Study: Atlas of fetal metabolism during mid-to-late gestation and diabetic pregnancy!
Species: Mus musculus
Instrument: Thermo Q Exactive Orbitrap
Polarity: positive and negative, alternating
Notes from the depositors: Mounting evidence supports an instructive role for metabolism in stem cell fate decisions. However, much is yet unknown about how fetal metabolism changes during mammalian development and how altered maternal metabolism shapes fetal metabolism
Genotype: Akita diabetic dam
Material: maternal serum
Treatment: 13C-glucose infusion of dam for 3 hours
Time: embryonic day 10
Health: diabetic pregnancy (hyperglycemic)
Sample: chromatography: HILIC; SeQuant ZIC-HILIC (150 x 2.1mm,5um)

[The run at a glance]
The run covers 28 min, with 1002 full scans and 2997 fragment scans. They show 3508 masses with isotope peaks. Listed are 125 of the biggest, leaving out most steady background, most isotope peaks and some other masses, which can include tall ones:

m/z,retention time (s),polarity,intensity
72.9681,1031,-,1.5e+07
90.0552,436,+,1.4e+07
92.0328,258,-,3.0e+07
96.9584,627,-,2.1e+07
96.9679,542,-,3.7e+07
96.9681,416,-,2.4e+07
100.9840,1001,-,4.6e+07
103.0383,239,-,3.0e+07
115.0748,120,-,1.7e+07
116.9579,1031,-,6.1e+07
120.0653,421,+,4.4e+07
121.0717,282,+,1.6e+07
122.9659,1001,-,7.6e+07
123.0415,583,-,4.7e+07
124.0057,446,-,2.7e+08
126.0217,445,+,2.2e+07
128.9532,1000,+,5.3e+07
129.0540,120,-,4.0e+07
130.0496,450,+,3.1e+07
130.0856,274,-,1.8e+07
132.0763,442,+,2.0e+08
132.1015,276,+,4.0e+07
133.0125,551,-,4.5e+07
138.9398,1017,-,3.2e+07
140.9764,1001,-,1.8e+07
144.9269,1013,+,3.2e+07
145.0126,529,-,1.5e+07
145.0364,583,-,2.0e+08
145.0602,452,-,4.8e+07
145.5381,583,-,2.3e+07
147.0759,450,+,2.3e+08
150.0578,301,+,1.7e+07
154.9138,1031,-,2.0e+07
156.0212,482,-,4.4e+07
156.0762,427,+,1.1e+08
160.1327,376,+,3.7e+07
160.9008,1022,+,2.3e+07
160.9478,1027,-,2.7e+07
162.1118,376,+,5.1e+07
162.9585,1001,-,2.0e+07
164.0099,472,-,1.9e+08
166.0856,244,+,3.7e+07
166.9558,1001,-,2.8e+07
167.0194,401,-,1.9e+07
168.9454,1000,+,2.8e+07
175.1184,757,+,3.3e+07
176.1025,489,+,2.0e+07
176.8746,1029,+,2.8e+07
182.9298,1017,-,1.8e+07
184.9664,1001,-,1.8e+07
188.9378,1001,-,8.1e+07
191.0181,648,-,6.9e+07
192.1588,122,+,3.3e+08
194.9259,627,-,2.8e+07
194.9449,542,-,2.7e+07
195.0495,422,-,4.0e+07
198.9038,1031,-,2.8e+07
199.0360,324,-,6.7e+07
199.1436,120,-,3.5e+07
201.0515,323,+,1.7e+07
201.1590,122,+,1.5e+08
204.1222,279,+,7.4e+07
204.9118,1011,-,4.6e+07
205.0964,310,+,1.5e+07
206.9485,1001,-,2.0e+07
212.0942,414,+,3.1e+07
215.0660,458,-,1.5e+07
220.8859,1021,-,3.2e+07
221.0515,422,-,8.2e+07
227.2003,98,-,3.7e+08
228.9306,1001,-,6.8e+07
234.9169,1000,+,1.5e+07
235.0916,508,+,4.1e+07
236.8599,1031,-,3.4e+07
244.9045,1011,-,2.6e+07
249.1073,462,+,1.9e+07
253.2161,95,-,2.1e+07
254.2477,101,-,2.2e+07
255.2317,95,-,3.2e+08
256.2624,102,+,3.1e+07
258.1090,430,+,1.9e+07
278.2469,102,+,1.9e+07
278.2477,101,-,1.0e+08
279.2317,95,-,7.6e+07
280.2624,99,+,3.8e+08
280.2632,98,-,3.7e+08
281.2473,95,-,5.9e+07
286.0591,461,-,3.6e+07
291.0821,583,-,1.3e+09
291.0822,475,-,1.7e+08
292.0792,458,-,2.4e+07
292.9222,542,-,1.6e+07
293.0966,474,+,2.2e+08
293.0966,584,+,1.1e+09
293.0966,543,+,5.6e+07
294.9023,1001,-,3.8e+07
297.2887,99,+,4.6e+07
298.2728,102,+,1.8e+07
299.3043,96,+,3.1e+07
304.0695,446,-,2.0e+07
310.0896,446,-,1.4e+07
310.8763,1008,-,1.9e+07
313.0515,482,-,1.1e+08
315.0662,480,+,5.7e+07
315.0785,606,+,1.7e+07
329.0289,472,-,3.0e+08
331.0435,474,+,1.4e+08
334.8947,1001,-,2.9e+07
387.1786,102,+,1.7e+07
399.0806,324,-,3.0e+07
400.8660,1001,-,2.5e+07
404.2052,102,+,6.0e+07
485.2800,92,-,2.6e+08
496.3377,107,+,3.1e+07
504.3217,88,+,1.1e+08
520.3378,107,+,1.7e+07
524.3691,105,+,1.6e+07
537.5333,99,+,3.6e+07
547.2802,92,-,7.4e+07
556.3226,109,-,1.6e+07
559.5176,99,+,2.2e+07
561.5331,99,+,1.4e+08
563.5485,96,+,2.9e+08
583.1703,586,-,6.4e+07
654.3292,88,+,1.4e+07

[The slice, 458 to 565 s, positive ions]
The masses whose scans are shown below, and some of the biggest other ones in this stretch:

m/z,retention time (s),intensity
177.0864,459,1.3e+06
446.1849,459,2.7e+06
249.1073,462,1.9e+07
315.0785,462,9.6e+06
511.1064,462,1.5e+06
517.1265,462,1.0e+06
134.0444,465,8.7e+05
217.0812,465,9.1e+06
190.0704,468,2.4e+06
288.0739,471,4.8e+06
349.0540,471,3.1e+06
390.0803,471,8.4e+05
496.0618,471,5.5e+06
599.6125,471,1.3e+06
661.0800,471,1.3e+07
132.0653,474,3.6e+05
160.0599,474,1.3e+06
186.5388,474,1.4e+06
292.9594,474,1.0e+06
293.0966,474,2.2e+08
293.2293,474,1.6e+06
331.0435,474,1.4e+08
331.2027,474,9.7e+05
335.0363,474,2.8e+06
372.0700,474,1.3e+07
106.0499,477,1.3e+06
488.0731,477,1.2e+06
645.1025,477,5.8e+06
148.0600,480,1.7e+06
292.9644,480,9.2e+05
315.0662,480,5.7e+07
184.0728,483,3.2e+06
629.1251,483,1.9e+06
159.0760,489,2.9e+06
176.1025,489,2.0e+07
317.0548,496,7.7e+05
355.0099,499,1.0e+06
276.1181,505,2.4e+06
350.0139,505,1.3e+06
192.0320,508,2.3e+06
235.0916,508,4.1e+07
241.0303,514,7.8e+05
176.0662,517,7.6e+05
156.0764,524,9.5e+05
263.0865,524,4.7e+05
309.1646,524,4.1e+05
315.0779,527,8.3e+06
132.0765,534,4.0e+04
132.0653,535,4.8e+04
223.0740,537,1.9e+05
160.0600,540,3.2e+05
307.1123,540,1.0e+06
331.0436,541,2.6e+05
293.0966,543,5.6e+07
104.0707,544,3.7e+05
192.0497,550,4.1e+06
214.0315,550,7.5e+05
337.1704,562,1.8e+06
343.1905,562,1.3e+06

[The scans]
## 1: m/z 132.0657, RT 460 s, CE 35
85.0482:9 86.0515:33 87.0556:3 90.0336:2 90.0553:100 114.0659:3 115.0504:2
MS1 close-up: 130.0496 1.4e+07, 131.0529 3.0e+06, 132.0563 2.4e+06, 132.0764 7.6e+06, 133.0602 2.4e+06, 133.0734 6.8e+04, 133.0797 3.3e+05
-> C5H10NO3+; most likely C5H9NO3 as [M+H]+. No structure assigned. Confidence 1.00. Class: Carboxylic acids and derivatives.
Assigned peaks:
- 90.0553 C3H8NO2+ (loss of C2H2O)
Structure candidates for C5H9NO3 [M+H]+, most likely first:
- N-acetylalanine, CC(=O)NC(C)C(=O)O, p=0.39
- none of these, p=0.61

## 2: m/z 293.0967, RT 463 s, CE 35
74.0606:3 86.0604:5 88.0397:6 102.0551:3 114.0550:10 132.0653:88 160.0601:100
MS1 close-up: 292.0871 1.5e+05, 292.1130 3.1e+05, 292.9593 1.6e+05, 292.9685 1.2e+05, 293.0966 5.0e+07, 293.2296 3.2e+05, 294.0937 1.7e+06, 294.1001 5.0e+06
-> Level 2: EDTA | C10H16N2O8 | [M+H]+ | O=C(O)CN(CCN(CC(=O)O)CC(=O)O)CC(=O)O. Compound class: Organic acids and derivatives > Carboxylic acids and derivatives.
Assigned peaks:
- 74.0606 C3H8NO+
- 86.0604 C4H8NO+
- 88.0397 C3H6NO2+
- 102.0551 C4H8NO2+ (loss of C6H9NO6)
- 114.0550 C5H8NO2+ (loss of C5H9NO6)
- 132.0653 C5H10NO3+ (loss of C5H7NO5)
- 160.0601 C6H10NO4+ (piece *CCN(CC(=O)O)CC(=O)O)

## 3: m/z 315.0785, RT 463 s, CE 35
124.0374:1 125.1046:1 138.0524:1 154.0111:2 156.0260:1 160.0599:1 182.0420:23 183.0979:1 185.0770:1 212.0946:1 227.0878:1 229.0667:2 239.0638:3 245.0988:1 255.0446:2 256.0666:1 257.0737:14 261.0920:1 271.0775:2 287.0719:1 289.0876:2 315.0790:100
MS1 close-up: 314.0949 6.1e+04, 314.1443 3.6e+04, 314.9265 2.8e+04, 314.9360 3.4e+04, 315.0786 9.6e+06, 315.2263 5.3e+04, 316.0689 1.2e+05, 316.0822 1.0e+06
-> Formula C10H16N2O8, ion [M+Na]+. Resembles EDTA (C(C(=O)O)N(CCN(CC(=O)O)CC(=O)O)CC(=O)O) but not peak for peak; possibly an isomer. Belongs to Organic acids and derivatives > Carboxylic acids and derivatives.
Assigned peaks:
- 138.0524 C5H9NNaO2+ (loss of C5H7NO6)
- 154.0111 C4H5NNaO4+ (loss of C6H11NO4)
- 156.0260 C4H7NNaO4+ (loss of C6H9NO4)
- 182.0420 C6H9NNaO4+ (loss of C4H7NO4)
- 239.0638 C8H12N2NaO5+ (loss of C2H4O3)
- 257.0737 C8H14N2NaO6+ (loss of C2H2O2)
- 315.0790 C10H16N2NaO8+ precursor

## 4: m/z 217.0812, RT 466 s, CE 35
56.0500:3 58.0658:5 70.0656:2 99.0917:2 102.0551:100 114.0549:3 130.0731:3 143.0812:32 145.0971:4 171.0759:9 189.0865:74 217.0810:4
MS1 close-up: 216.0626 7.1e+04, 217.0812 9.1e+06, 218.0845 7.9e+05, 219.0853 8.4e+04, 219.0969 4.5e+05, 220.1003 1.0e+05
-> C8H13N2O5+; most likely C8H12N2O5 as [M+H]+. No structure assigned. Confidence 0.88. Class: Carboxylic acids and derivatives.
Assigned peaks:
- 58.0658 C3H8N+ (loss of C5H5NO5)
- 102.0551 C4H8NO2+ (loss of C4H5NO3)
- 143.0812 C6H11N2O2+ (loss of C2H2O3)
- 145.0971 C6H13N2O2+ (loss of C2O3)
- 171.0759 C7H11N2O3+ (loss of CH2O2)
- 189.0865 C7H13N2O4+ (loss of CO)
- 217.0810 C8H13N2O5+ precursor
Structure candidates, most likely first:
- 2-[4-(carboxymethyl)-3-oxopiperazin-1-yl]acetic acid, O=C(O)CN1CCN(CC(=O)O)C(=O)C1 as [M+H]+, p=0.19
- Ethylenediaminetriacetic acid, O=C(O)CNCCN(CC(=O)O)CC(=O)O as [M+H-H2O]+, p=0.13
- CC(C(=O)O)N1CC(C(=O)O)NCC1=O as [M+H]+ (in silico), p=0.03
- none of these, p=0.65

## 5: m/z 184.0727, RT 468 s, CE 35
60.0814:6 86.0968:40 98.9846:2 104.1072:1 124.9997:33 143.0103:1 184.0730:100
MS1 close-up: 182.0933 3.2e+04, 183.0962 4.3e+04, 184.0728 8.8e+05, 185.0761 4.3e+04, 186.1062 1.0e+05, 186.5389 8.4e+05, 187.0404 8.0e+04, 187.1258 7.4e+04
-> Composition C5H15NO4P+; not identified further. Confidence 1.00.
Assigned peaks:
- 60.0814 C3H10N+ (loss of C2H5O4P)
- 86.0968 C5H12N+ (loss of H3PO4)
- 124.9997 C2H6O4P+ (loss of C3H9N)
- 184.0730 C5H15NO4P+ precursor

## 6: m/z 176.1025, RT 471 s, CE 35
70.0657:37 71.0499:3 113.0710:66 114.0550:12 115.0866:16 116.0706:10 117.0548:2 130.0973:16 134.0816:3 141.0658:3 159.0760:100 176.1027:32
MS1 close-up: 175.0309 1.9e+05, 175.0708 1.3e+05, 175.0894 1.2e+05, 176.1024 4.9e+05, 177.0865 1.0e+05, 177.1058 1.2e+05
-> [M+H]+ of Citrulline (C6H13N3O3); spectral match. NC(=O)NCCCC(N)C(=O)O.
Assigned peaks:
- 70.0657 C4H8N+ (loss of C2H6N2O3)
- 113.0710 C5H9N2O+ (loss of CH5NO2)
- 114.0550 C5H8NO2+ (loss of CH6N2O)
- 115.0866 C5H11N2O+ (loss of CH3NO2)
- 116.0706 C5H10NO2+ (piece *CCCC(N)C(=O)O)
- 130.0973 C5H12N3O+ (loss of CH2O2)
- 141.0658 C6H9N2O2+ (loss of H2O + NH3)
- 159.0760 C6H11N2O3+ (loss of NH3)
- 176.1027 C6H14N3O3+ precursor

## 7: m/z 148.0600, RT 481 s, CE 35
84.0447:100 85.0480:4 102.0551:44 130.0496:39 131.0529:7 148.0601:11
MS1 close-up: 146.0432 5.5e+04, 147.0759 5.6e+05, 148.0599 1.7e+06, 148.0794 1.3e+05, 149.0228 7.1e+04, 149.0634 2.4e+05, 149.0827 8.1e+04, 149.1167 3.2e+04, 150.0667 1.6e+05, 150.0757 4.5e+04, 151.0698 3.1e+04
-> [M+H]+ of glutamic acid (C5H9NO4); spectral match. NC(CCC(=O)O)C(=O)O.
Assigned peaks:
- 84.0447 C4H6NO+ (loss of CH2O2 + H2O)
- 102.0551 C4H8NO2+ (loss of CH2O2)
- 130.0496 C5H8NO3+ (loss of H2O)
- 148.0601 C5H10NO4+ precursor

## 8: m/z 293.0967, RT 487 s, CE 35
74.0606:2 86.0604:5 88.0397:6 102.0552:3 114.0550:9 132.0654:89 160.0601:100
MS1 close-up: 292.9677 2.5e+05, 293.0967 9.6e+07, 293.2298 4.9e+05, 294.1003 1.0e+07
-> Putatively EDTA (C10H16N2O8, [M+H]+): O=C(O)CN(CCN(CC(=O)O)CC(=O)O)CC(=O)O Isomers are not excluded. Belongs to Organic acids and derivatives / Carboxylic acids and derivatives.
Assigned peaks:
- 74.0606 C3H8NO+
- 86.0604 C4H8NO+
- 88.0397 C3H6NO2+
- 102.0552 C4H8NO2+ (loss of C6H9NO6)
- 114.0550 C5H8NO2+ (loss of C5H9NO6)
- 132.0654 C5H10NO3+ (loss of C5H7NO5)
- 160.0601 C6H10NO4+ (piece *CCN(CC(=O)O)CC(=O)O)

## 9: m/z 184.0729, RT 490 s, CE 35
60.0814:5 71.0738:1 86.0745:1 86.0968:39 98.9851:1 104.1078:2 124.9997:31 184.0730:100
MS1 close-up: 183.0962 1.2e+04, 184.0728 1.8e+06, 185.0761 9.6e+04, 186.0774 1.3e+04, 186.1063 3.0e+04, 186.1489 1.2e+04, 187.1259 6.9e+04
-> Composition C5H15NO4P+; not identified further. Confidence 1.00.
Assigned peaks:
- 60.0814 C3H10N+ (loss of C2H5O4P)
- 86.0968 C5H12N+ (loss of H3PO4)
- 124.9997 C2H6O4P+ (loss of C3H9N)
- 184.0730 C5H15NO4P+ precursor

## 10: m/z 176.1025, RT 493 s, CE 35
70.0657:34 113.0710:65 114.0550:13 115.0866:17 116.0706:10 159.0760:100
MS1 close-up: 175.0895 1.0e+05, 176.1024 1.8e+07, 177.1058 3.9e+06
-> C6H13N3O3, seen as [M+H]+. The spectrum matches Citrulline, NC(=O)NCCCC(N)C(=O)O (MSI level 2). Isomers are not excluded. (Organic acids and derivatives > Carboxylic acids and derivatives).
Assigned peaks:
- 70.0657 C4H8N+ (loss of C2H6N2O3)
- 113.0710 C5H9N2O+ (loss of CH5NO2)
- 114.0550 C5H8NO2+ (loss of CH6N2O)
- 115.0866 C5H11N2O+ (loss of CH3NO2)
- 116.0706 C5H10NO2+ (piece *CCCC(N)C(=O)O)
- 159.0760 C6H11N2O3+ (loss of NH3)

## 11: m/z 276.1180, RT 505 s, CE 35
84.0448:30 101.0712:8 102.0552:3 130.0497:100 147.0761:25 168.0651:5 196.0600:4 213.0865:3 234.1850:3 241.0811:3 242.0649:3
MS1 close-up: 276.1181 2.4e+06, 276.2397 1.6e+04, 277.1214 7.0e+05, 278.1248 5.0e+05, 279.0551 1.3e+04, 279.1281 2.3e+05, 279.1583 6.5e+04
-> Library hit: gamma-Glutamylglutamine; C10H17N3O6; [M+H]+; NC(=O)CCC(NC(=O)CCC(N)C(=O)O)C(=O)O. Alternative with the same formula: Glu-Gln (NC(=O)CCC(NC(=O)C(N)CCC(=O)O)C(=O)O).
Assigned peaks:
- 84.0448 C4H6NO+ (loss of C6H12N2O5)
- 101.0712 C4H9N2O+ (loss of C6H9NO5)
- 102.0552 C4H8NO2+ (loss of C6H10N2O4)
- 130.0497 C5H8NO3+ (loss of C5H10N2O3)
- 147.0761 C5H11N2O3+ (loss of C5H7NO3)
- 168.0651 C8H10NO3+ (loss of C2H8N2O3)
- 196.0600 C9H10NO4+
- 213.0865 C9H13N2O4+ (loss of CH5NO2)
- 241.0811 C10H13N2O5+ (loss of H2O + NH3)

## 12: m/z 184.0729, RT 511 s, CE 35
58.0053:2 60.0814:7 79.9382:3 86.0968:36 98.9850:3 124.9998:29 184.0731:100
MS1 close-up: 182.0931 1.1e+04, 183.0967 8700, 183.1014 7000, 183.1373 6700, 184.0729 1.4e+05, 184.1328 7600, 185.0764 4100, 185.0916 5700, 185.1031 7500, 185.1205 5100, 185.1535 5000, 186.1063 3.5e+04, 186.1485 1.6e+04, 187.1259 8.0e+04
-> Best structure, with high confidence: Phosphocholine, C[N+](C)(C)CCOP(=O)([O-])O (C5H15NO4P, [M]+). Confidence 0.96.
Assigned peaks:
- 60.0814 C3H10N+ protonated trimethylamine
- 86.0968 C5H12N+ (loss of H3PO4)
- 98.9850 H4O4P+ (loss of C5H11N)
- 124.9998 C2H6O4P+ (loss of C3H9N)
- 184.0731 C5H15NO4P+ precursor
Structure candidates for C5H14NO4P [M]+, most likely first:
- Phosphocholine, C[N+](C)(C)CCOP(=O)([O-])O, p=0.96
- none of these, p=0.04

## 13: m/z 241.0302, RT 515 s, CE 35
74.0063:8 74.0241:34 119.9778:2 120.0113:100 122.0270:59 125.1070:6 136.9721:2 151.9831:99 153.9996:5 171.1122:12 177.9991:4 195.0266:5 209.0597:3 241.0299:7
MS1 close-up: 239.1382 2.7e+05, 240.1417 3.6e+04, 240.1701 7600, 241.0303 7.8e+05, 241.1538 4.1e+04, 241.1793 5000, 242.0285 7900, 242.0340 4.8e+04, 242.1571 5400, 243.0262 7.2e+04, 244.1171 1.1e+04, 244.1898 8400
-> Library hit: Cystine; C6H12N2O4S2; [M+H]+; NC(CSSCC(N)C(=O)O)C(=O)O. (Organic acids and derivatives > Carboxylic acids and derivatives).
Assigned peaks:
- 74.0063 C2H4NS+ (loss of C4H9NO4S)
- 74.0241 C2H4NO2+ (loss of C4H9NO2S2)
- 120.0113 C3H6NO2S+ (loss of C3H7NO2S)
- 122.0270 C3H8NO2S+ (loss of C3H5NO2S)
- 136.9721 C3H5O2S2+ (loss of C3H8N2O2)
- 151.9831 C3H6NO2S2+ (loss of C3H7NO2)
- 153.9996 C3H8NO2S2+ (loss of C3H5NO2)
- 177.9991 C5H8NO2S2+ (loss of CH5NO2)
- 195.0266 C5H11N2O2S2+ (loss of CH2O2)
- 241.0299 C6H13N2O4S2+ precursor

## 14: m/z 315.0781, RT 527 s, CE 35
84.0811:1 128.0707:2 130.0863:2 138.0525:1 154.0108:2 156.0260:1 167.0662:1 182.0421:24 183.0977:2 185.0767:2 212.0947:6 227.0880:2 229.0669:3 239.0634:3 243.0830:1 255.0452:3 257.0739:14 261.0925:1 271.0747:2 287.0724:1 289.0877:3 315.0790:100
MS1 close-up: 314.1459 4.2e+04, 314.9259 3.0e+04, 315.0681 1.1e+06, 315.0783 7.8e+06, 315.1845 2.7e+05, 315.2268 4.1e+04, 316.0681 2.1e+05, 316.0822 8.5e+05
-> Level 3: C10H16N2O8 | [M+Na]+ | EDTA or isomer | O=C(O)CN(CCN(CC(=O)O)CC(=O)O)CC(=O)O.
Assigned peaks:
- 138.0525 C5H9NNaO2+ (loss of C5H7NO6)
- 154.0108 C4H5NNaO4+ (loss of C6H11NO4)
- 156.0260 C4H7NNaO4+ (loss of C6H9NO4)
- 182.0421 C6H9NNaO4+ (loss of C4H7NO4)
- 239.0634 C8H12N2NaO5+ (loss of C2H4O3)
- 257.0739 C8H14N2NaO6+ (loss of C2H2O2)
- 315.0790 C10H16N2NaO8+ precursor

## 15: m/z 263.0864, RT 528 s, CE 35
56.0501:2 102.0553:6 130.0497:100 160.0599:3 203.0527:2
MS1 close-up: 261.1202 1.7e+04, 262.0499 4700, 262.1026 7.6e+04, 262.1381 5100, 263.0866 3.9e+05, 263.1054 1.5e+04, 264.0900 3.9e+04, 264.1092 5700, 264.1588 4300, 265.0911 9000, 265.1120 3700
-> C9H15N2O7+; most likely C9H14N2O7 as [M+H]+. No structure assigned. Confidence 0.98. Class: Carboxylic acids and derivatives.
Assigned peaks:
- 102.0553 C4H8NO2+ (loss of C5H7NO5)
- 130.0497 C5H8NO3+ (loss of C4H7NO4)
Structure candidates for C9H14N2O7 [M+H]+, most likely first:
- O=CN(CCN(CC(=O)O)CC(=O)O)CC(=O)O (in silico), p=0.21
- none of these, p=0.79

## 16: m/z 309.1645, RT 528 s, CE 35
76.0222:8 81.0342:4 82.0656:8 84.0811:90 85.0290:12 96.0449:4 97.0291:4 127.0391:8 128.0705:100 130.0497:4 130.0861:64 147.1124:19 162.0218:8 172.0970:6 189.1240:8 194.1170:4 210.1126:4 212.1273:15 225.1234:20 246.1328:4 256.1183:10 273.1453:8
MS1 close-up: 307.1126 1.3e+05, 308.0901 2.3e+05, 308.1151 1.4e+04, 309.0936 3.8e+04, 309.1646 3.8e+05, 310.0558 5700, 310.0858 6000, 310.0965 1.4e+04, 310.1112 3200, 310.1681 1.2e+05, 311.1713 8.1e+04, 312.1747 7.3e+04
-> [M+H]+ of C12H24N2O7. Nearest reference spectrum fructosyl-lysine, C(=O)(CNCCCCC(N)C(=O)O)C(O)C(O)C(O)CO; the fit is partial, so an isomer is as likely.
Assigned peaks:
- 81.0342 C5H5O+
- 82.0656 C5H8N+
- 84.0811 C5H10N+
- 85.0290 C4H5O2+
- 96.0449 C5H6NO+
- 97.0291 C5H5O2+
- 127.0391 C6H7O3+
- 128.0705 C6H10NO2+ (loss of C6H15NO5)
- 130.0861 C6H12NO2+ (loss of C6H13NO5)
- 147.1124 C6H15N2O2+ (loss of C6H10O5)
- 194.1170 C11H16NO2+
- 210.1126 C11H16NO3+
- 212.1273 C11H18NO3+
- 225.1234 C11H17N2O3+
- 273.1453 C12H21N2O5+ (loss of 2 H2O)

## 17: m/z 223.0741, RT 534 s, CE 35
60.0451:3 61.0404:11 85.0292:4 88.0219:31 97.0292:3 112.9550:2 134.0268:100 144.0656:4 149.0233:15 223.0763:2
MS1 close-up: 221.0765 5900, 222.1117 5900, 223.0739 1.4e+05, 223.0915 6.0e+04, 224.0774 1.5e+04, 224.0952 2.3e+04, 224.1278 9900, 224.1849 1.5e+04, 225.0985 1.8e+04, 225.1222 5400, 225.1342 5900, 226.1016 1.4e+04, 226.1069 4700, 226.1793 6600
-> Likely Cystathionine, NC(CCSCC(N)C(=O)O)C(=O)O (C7H14N2O4S, [M+H]+). Confidence 0.90.
Assigned peaks:
- 88.0219 C3H6NS+ (loss of C4H9NO4)
- 134.0268 C4H8NO2S+ (loss of C3H7NO2)
- 223.0763 C7H15N2O4S+ precursor
Structure candidates for C7H14N2O4S [M+H]+, most likely first:
- Cystathionine, NC(CCSCC(N)C(=O)O)C(=O)O, p=0.90
- none of these, p=0.10

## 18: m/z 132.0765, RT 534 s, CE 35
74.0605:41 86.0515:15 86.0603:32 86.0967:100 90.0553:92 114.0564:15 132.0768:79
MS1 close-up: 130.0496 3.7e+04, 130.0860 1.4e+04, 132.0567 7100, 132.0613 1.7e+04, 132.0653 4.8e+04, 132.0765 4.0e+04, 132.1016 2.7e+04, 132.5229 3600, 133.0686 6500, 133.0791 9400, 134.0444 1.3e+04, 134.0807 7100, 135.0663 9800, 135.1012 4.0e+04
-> Fragments with one fitting formula: 90.0553 C3H8NO2+, 86.0603 C4H8NO+, 74.0605 C3H8NO+. No confident formula. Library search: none. The spectrum may be mixed.

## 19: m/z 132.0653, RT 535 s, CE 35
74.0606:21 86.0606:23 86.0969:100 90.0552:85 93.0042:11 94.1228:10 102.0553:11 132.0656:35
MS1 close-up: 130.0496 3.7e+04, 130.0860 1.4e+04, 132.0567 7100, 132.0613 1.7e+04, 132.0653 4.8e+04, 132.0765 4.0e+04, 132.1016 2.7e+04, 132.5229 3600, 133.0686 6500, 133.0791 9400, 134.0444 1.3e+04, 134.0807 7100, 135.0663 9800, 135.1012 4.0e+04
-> Composition C5H10NO3+; not identified further. Confidence 1.00. Class: Carboxylic acids and derivatives. Possibly formed in the source. The spectrum may be mixed.
Assigned peaks:
- 74.0606 C3H8NO+ (loss of C2H2O2)
- 86.0606 C4H8NO+ (loss of CH2O2)
- 90.0552 C3H8NO2+ (loss of C2H2O)
- 102.0553 C4H8NO2+ (loss of CH2O)
- 132.0656 C5H10NO3+ precursor

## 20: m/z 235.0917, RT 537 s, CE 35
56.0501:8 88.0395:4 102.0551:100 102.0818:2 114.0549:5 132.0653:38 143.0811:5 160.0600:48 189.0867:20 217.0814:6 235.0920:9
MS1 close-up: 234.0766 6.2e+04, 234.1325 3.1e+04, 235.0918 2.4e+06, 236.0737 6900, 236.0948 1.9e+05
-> Likely Ethylenediaminetriacetic acid, O=C(O)CNCCN(CC(=O)O)CC(=O)O (C8H14N2O6, [M+H]+). Confidence 0.71.
Assigned peaks:
- 56.0501 C3H6N+ (loss of C5H9NO6)
- 102.0551 C4H8NO2+ (piece *CCNCC(=O)O)
- 114.0549 C5H8NO2+ (loss of C3H7NO4)
- 132.0653 C5H10NO3+ (loss of C3H5NO3)
- 143.0811 C6H11N2O2+ (loss of C2H4O4)
- 160.0600 C6H10NO4+ (piece *CCN(CC(=O)O)CC(=O)O)
- 189.0867 C7H13N2O4+ (loss of CH2O2)
- 217.0814 C8H13N2O5+ (loss of H2O)
- 235.0920 C8H15N2O6+ precursor
Structure candidates for C8H14N2O6 [M+H]+, most likely first:
- Ethylenediaminetriacetic acid, O=C(O)CNCCN(CC(=O)O)CC(=O)O, p=0.71
- none of these, p=0.29

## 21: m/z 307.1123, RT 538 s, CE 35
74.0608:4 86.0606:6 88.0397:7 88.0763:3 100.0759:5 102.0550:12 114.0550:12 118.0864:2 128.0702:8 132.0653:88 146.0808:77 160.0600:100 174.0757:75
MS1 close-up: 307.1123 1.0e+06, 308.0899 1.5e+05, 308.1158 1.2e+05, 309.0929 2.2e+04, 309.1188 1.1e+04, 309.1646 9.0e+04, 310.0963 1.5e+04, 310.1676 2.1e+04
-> C11H19N2O8+; most likely C11H18N2O8 as [M+H]+. No structure assigned. Confidence 1.00.
Assigned peaks:
- 86.0606 C4H8NO+
- 88.0397 C3H6NO2+
- 100.0759 C5H10NO+
- 102.0550 C4H8NO2+
- 114.0550 C5H8NO2+ (loss of C6H11NO6)
- 128.0702 C6H10NO2+ (loss of C5H9NO6)
- 132.0653 C5H10NO3+ (loss of C6H9NO5)
- 146.0808 C6H12NO3+ (loss of C5H7NO5)
- 160.0600 C6H10NO4+ (loss of C5H9NO4)
- 174.0757 C7H12NO4+ (loss of C4H7NO4)
Structure candidates for C11H18N2O8 [M+H]+, most likely first:
- CC(C(=O)O)N(CCN(CC(=O)O)CC(=O)O)CC(=O)O, p=0.14
- COC(=O)CN(CCN(CC(=O)O)CC(=O)O)CC(=O)O (in silico), p=0.04
- CC(CN(CC(=O)O)CC(=O)O)N(CC(=O)O)CC(=O)O, p=0.03
- none of these, p=0.79

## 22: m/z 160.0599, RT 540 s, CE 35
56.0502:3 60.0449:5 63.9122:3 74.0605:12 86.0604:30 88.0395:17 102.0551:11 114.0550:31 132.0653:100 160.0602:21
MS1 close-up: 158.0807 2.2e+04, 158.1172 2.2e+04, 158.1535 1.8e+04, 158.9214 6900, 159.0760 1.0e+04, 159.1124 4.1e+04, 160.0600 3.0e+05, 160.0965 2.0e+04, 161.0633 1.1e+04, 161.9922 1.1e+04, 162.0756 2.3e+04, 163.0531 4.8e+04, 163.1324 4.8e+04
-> Comes out with scan 21, whose fragments include this mass, so it may be a piece formed before the scan. Going by this scan only: Composition C6H10NO4+; not identified further. Confidence 1.00. Class: Carboxylic acids and derivatives. Possibly formed in the source.
Assigned peaks:
- 60.0449 C2H6NO+ (loss of C4H4O3)
- 74.0605 C3H8NO+ (loss of C3H2O3)
- 86.0604 C4H8NO+ (loss of C2H2O3)
- 88.0395 C3H6NO2+ (loss of C3H4O2)
- 102.0551 C4H8NO2+ (loss of C2H2O2)
- 114.0550 C5H8NO2+ (loss of CH2O2)
- 132.0653 C5H10NO3+ (loss of CO)
- 160.0602 C6H10NO4+ precursor

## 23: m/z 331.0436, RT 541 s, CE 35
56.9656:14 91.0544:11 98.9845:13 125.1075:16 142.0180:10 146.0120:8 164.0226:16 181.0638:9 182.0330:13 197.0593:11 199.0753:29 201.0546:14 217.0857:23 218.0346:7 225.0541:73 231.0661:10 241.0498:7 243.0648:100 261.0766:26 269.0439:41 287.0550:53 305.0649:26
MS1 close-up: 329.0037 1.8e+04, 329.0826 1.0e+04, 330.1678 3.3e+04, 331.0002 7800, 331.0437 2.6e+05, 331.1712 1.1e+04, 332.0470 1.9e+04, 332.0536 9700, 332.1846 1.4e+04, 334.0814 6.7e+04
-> Mass differences fit CO2 to 287.0550. Fragments with one fitting formula: 125.1075 C7H13N2+, 91.0544 C7H7+. No confident formula. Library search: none.

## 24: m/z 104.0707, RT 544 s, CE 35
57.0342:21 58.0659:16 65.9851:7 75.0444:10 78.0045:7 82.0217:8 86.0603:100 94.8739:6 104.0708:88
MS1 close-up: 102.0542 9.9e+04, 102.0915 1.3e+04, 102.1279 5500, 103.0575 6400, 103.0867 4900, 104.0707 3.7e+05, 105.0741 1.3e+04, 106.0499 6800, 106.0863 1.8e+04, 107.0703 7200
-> Tentatively 3-aminoisobutanoic acid, CC(CN)C(=O)O (C4H9NO2, [M+H]+). Confidence 0.61.
Assigned peaks:
- 57.0342 C3H5O+ (loss of CH5NO)
- 58.0659 C3H8N+ (loss of CH2O2)
- 75.0444 C3H7O2+ (loss of CH3N)
- 86.0603 C4H8NO+ (loss of H2O)
- 104.0708 C4H10NO2+ precursor
Structure candidates for C4H9NO2 [M+H]+, most likely first:
- 3-aminoisobutanoic acid, CC(CN)C(=O)O, p=0.61
- none of these, p=0.39

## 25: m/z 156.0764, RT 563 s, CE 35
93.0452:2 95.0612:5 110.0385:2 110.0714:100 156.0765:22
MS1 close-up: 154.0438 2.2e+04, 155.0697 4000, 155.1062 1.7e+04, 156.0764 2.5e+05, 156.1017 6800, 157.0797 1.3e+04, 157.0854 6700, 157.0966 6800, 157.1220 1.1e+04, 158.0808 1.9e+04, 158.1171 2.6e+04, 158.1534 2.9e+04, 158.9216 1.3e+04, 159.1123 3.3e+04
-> Likely histidine, NC(Cc1c[nH]cn1)C(=O)O (C6H9N3O2, [M+H]+). Confidence 0.90. Class: Carboxylic acids and derivatives.
Assigned peaks:
- 95.0612 C5H7N2+ (loss of CH3NO2)
- 110.0714 C5H8N3+ histidine immonium
- 156.0765 C6H10N3O2+ precursor
Structure candidates for C6H9N3O2 [M+H]+, most likely first:
- histidine, NC(Cc1c[nH]cn1)C(=O)O, p=0.90
- none of these, p=0.10

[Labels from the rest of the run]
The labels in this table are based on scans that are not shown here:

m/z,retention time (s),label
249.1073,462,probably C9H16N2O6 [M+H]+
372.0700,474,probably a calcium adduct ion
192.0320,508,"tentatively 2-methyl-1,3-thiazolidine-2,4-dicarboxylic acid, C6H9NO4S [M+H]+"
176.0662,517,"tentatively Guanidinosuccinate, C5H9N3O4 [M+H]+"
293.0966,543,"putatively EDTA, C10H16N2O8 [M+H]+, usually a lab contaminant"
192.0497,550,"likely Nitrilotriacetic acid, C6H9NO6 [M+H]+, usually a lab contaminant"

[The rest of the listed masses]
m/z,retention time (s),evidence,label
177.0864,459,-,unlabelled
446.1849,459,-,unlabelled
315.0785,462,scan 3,"tentatively EDTA or an isomer, C10H16N2O8 [M+Na]+, usually a lab contaminant"
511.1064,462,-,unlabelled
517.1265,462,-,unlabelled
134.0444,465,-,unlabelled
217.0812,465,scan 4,probably C8H12N2O5 [M+H]+
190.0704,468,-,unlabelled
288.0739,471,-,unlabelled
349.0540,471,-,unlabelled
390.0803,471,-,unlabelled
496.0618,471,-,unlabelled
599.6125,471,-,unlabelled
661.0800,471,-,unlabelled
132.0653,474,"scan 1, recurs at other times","probably C5H9NO3 [M+H]+ (perhaps background, or a peak's tail)"
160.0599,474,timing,"probably an in-source fragment of the molecule that gives 293.0966 (putatively EDTA), usually a lab contaminant"
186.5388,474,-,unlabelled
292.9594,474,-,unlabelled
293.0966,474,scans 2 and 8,"putatively EDTA, C10H16N2O8 [M+H]+, usually a lab contaminant"
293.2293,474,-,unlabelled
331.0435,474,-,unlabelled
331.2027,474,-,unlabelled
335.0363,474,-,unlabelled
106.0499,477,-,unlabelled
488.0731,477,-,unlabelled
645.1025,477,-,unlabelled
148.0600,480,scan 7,"putatively glutamic acid, C5H9NO4 [M+H]+"
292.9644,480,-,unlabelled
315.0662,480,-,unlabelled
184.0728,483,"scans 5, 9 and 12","Phosphocholine, C5H15NO4P [M]+"
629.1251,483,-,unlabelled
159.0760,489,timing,probably [M+H-NH3]+ of the molecule that gives 176.1025 (putatively Citrulline)
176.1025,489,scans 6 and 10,"putatively Citrulline, C6H13N3O3 [M+H]+"
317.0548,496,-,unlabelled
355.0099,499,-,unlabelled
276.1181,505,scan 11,"putatively gamma-Glutamylglutamine or an isomer, C10H17N3O6 [M+H]+"
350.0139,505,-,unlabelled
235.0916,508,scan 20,"likely Ethylenediaminetriacetic acid, C8H14N2O6 [M+H]+"
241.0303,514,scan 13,"putatively Cystine, C6H12N2O4S2 [M+H]+"
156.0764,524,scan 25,"likely histidine, C6H9N3O2 [M+H]+"
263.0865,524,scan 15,probably C9H14N2O7 [M+H]+
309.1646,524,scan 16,"tentatively fructosyl-lysine or an isomer, C12H24N2O7 [M+H]+"
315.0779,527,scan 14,"tentatively EDTA or an isomer, C10H16N2O8 [M+Na]+, usually a lab contaminant"
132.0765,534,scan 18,unlabelled
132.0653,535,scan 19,C5H10NO3+ (the spectrum may be mixed)
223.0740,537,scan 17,"likely Cystathionine, C7H14N2O4S [M+H]+"
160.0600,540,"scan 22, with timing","C6H10NO4+, probably an in-source fragment of the molecule that gives 307.1123 (C11H18N2O8)"
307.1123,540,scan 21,probably C11H18N2O8 [M+H]+
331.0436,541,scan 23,unlabelled
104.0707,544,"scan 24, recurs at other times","tentatively 3-aminoisobutanoic acid, C4H9NO2 [M+H]+ (perhaps background, or a peak's tail)"
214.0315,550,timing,"probably [M+Na]+ of the molecule that gives 192.0497 (likely Nitrilotriacetic acid), usually a lab contaminant"
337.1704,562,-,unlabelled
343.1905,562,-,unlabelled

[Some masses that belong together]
- At 474 s, 2 masses probably come from one molecule, putatively EDTA (C10H16N2O8), usually a lab contaminant: 293.0966 [M+H]+ and 160.0599 fragment.
- At 489 s, 2 masses probably come from one molecule, putatively Citrulline (C6H13N3O3): 176.1025 [M+H]+ and 159.0760 [M+H-NH3]+.
- At 540 s, 2 masses probably come from one molecule, C11H18N2O8: 307.1123 [M+H]+ and 160.0600 fragment.
- At 550 s, 2 masses probably come from one molecule, likely Nitrilotriacetic acid (C6H9NO6), usually a lab contaminant: 192.0497 [M+H]+ and 214.0315 [M+Na]+.